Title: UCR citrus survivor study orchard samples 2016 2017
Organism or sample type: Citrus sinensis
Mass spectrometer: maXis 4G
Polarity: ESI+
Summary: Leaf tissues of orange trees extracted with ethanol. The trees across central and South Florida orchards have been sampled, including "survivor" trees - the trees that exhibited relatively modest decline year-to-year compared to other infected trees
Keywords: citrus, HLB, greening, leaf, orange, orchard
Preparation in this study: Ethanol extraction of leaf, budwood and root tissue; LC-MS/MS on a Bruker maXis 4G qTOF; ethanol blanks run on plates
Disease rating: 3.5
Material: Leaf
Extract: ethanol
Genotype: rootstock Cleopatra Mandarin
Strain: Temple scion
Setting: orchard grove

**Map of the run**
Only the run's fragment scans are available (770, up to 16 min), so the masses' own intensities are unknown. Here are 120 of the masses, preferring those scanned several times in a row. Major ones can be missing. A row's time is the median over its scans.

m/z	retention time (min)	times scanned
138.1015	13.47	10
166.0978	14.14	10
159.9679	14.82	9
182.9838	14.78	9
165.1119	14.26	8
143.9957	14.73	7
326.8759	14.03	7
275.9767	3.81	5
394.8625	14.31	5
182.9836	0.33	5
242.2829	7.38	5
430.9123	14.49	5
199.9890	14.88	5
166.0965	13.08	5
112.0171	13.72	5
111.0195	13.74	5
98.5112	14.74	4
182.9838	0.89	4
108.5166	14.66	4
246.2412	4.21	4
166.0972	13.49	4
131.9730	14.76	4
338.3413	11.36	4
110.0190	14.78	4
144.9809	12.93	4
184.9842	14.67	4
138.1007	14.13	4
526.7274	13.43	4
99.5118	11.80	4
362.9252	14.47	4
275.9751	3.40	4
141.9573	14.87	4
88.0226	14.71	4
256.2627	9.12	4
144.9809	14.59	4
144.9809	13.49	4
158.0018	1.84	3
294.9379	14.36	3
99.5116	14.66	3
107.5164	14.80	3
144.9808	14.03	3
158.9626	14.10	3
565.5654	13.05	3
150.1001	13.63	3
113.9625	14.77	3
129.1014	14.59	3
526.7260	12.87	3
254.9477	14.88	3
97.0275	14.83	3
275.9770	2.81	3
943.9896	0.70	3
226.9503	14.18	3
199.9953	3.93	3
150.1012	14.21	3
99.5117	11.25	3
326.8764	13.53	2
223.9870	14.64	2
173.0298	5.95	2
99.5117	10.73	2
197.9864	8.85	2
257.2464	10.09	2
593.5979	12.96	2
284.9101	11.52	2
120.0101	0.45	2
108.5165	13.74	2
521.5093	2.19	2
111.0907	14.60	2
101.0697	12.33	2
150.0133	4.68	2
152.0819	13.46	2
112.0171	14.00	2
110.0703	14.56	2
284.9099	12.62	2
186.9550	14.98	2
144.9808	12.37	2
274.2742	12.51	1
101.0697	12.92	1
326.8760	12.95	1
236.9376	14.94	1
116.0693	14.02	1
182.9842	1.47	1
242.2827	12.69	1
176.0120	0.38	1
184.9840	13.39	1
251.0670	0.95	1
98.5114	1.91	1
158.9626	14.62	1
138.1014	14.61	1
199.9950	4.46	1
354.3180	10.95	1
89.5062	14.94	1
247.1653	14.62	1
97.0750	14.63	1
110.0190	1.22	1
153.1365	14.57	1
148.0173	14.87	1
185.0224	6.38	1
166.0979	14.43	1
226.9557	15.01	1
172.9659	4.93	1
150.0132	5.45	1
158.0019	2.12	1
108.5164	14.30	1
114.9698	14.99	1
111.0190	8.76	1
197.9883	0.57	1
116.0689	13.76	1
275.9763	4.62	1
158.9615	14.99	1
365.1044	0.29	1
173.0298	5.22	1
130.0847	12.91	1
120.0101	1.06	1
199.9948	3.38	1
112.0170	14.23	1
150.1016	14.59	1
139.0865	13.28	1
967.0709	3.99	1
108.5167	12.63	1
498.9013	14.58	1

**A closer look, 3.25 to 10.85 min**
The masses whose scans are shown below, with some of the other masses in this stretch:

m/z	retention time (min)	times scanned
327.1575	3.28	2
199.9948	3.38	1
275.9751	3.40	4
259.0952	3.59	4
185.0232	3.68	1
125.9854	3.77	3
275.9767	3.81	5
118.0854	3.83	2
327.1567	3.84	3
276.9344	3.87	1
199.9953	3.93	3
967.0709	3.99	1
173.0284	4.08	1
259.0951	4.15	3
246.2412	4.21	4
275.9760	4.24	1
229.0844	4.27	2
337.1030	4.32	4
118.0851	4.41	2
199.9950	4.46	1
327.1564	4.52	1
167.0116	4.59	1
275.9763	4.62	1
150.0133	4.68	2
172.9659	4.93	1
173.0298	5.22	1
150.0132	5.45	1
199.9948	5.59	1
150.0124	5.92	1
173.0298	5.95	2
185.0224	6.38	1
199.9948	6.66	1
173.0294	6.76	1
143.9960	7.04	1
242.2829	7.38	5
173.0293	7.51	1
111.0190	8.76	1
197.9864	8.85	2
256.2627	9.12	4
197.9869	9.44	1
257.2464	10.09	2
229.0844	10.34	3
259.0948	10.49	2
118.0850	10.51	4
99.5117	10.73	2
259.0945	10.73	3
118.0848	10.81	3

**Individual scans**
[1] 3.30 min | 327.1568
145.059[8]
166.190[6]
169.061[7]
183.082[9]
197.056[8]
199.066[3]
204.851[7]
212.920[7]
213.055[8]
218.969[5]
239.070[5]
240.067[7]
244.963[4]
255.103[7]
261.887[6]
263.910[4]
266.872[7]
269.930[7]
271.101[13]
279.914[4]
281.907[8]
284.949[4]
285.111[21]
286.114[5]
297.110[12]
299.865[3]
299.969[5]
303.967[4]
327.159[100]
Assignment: Composition C20H23O4+; not identified further. This scan alone may not settle the call.

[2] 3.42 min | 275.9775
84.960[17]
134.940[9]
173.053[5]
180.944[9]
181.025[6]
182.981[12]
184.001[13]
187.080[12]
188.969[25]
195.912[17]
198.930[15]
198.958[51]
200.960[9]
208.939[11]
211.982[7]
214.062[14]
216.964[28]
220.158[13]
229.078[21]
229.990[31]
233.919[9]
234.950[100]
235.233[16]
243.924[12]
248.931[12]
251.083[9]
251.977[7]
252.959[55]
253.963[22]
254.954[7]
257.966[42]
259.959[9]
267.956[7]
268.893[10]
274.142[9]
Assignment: Likely inorganic or metal-containing ion. This scan alone may not settle the call. Confidence 0.75.

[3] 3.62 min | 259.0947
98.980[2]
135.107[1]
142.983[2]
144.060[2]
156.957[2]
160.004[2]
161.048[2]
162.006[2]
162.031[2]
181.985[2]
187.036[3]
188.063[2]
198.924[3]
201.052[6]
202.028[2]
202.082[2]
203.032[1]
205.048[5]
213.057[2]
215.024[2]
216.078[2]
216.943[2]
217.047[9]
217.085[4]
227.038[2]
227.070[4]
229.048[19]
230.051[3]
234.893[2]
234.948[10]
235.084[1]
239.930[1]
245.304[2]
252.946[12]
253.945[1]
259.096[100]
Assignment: Composition C15H15O4+; not identified further. This scan alone may not settle the call.

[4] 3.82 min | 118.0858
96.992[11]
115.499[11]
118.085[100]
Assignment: Composition C5H12NO2+; not identified further. This scan alone may not settle the call.

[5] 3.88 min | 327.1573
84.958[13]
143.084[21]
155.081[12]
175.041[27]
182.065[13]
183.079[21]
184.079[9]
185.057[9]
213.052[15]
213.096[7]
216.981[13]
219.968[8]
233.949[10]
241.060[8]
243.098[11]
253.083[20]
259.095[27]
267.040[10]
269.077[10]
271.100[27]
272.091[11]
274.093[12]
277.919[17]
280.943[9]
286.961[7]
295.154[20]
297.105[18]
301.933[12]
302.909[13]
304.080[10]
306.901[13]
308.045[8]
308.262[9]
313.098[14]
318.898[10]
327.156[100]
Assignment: Ion formula probably C20H23O4+. This scan alone may not settle the call. Much of the strong signal is not assigned to this ion.

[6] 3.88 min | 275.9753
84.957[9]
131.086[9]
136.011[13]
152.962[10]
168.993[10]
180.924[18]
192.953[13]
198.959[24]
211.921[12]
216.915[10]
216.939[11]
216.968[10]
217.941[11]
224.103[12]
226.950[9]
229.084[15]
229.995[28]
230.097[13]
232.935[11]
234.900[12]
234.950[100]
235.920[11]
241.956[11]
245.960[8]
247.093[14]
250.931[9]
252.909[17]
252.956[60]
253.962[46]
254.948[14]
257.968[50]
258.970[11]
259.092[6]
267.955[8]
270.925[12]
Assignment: Likely inorganic or metal-containing ion. This scan alone may not settle the call. Confidence 0.65.

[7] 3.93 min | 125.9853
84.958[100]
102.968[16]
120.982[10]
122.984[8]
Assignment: Reads as calcium adduct ion (CaC3H4NO2+). Confidence 0.89.

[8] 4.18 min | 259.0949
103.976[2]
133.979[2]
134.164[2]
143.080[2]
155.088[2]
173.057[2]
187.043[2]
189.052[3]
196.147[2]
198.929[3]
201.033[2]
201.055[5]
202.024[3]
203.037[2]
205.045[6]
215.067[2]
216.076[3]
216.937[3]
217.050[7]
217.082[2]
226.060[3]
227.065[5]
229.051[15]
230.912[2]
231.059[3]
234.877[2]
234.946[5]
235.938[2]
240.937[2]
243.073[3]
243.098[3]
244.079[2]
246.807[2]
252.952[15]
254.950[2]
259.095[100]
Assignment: Ion formula probably C15H15O4+.

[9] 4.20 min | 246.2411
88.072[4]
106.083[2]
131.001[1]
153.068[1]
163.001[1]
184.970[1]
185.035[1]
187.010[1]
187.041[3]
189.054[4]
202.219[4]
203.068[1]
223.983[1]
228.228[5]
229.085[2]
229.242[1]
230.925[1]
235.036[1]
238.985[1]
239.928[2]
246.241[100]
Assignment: Composition C14H32NO2+; not identified further. This scan alone may not settle the call.

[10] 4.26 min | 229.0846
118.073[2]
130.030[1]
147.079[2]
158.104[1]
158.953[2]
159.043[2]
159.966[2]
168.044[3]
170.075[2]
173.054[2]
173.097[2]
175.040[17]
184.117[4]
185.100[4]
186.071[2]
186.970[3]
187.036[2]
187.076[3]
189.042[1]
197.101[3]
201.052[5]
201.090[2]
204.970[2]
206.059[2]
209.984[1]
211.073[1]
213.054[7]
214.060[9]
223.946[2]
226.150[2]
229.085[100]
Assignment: Ion formula probably C14H13O3+.

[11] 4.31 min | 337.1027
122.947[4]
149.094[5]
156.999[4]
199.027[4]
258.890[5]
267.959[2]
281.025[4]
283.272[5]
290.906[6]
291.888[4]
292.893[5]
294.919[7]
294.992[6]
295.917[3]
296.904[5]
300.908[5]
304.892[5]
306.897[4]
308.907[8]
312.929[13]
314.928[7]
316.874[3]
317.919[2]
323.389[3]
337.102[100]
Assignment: Ion formula probably C18H18NaO5+. This ion alone may not settle the call.

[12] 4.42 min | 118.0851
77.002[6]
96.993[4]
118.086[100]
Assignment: Ion formula probably C5H12NO2+. This scan alone may not settle the call.

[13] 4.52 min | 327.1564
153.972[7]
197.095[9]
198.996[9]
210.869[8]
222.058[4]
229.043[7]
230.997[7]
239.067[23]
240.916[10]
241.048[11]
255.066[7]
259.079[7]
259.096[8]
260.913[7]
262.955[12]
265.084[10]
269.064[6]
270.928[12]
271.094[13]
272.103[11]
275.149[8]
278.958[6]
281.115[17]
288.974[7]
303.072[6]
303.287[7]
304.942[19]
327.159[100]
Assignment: Ion formula probably C20H23O4+. This scan alone may not settle the call.

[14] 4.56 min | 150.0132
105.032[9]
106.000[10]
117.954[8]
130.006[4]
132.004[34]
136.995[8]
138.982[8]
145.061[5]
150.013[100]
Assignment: Neutral losses: H2O to 132.004, HF to 130.006.

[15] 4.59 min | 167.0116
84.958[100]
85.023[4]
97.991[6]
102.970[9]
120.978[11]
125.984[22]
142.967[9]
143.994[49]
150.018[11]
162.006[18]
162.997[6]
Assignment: Likely inorganic or metal-containing ion. Confidence 0.80.

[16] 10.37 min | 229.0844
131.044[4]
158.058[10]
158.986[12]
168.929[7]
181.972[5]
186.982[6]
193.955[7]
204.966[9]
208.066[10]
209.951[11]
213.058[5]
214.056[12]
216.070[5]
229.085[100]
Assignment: Composition C14H13O3+; not identified further. This scan alone may not settle the call.

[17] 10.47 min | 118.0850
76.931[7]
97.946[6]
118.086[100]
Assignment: Likely inorganic or metal-containing ion. This scan alone may not settle the call. Confidence 0.74.

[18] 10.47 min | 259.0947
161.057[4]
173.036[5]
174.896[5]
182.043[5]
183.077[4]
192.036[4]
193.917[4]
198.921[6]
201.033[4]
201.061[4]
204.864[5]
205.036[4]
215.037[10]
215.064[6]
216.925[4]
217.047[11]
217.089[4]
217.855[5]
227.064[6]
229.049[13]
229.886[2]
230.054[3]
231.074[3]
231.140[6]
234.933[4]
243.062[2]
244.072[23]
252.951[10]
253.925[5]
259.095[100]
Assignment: Composition C15H15O4+; not identified further. This scan alone may not settle the call.

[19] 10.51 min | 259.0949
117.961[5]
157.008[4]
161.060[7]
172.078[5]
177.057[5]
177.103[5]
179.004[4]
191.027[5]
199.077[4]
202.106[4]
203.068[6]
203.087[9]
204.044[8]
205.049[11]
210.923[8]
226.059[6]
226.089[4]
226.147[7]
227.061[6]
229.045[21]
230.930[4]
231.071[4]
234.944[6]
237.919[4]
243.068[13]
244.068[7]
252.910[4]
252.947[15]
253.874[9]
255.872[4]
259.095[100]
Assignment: Composition C15H15O4+; not identified further. This scan alone may not settle the call.

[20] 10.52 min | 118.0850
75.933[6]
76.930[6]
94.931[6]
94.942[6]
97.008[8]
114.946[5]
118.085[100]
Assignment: Likely inorganic or metal-containing ion. This scan alone may not settle the call. Confidence 0.67.

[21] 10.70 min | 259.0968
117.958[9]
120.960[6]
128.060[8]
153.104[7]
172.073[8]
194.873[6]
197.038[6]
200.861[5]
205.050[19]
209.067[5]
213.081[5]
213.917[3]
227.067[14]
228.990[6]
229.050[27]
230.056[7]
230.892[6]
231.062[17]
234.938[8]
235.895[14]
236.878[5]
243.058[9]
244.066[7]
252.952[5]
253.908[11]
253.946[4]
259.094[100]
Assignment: Ion formula probably C15H15O4+.

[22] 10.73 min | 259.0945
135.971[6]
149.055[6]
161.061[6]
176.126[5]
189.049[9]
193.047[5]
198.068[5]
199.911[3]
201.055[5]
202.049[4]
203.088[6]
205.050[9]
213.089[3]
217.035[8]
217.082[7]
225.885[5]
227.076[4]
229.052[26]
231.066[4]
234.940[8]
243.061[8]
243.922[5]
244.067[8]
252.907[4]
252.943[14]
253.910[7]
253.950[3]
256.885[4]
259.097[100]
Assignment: Composition C15H15O4+; not identified further. This scan alone may not settle the call.

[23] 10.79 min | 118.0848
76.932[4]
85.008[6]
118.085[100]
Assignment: Likely inorganic or metal-containing ion. This scan alone may not settle the call. Confidence 0.72.

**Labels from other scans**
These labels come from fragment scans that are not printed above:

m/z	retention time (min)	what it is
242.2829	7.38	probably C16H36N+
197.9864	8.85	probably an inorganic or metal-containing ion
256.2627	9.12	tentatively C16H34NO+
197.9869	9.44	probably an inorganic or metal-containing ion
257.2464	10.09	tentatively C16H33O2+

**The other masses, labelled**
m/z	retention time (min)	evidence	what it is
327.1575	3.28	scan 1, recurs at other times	probably C20H23O4+ (perhaps background, or a peak's tail)
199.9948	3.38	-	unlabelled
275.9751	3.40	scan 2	probably an inorganic or metal-containing ion
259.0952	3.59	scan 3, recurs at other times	probably C15H15O4+ (perhaps background, or a peak's tail)
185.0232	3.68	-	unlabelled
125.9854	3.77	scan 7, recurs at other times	probably a calcium adduct ion (perhaps background, or a peak's tail)
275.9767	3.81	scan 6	probably an inorganic or metal-containing ion
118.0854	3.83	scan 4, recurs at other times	probably C5H12NO2+ (perhaps background, or a peak's tail)
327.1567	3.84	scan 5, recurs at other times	tentatively C20H23O4+ (the spectrum may be mixed) (perhaps background, or a peak's tail)
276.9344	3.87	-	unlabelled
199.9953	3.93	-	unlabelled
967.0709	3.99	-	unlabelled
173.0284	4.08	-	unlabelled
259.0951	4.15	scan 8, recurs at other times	tentatively C15H15O4+ (perhaps background, or a peak's tail)
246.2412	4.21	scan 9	probably C14H32NO2+
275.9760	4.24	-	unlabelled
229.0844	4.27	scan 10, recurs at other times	tentatively C14H13O3+ (perhaps background, or a peak's tail)
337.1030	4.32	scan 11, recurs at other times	tentatively C18H18NaO5+ (perhaps background, or a peak's tail)
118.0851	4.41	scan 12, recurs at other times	tentatively C5H12NO2+ (perhaps background, or a peak's tail)
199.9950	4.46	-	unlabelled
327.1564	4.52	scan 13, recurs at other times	tentatively C20H23O4+ (perhaps background, or a peak's tail)
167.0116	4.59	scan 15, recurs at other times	probably an inorganic or metal-containing ion (perhaps background, or a peak's tail)
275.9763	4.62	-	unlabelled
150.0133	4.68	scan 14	unlabelled
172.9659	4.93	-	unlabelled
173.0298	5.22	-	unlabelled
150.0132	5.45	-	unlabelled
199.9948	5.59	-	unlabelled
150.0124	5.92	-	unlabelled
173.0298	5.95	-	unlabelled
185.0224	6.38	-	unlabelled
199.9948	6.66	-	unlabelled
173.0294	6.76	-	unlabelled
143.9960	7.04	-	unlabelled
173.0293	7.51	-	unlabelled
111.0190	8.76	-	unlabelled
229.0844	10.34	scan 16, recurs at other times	probably C14H13O3+ (perhaps background, or a peak's tail)
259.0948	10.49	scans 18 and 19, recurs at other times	probably C15H15O4+ (perhaps background, or a peak's tail)
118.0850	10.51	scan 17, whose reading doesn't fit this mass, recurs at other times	unlabelled (perhaps background, or a peak's tail)
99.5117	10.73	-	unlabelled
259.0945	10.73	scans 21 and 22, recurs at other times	tentatively C15H15O4+ (perhaps background, or a peak's tail)
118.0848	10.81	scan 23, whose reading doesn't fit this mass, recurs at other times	unlabelled (perhaps background, or a peak's tail)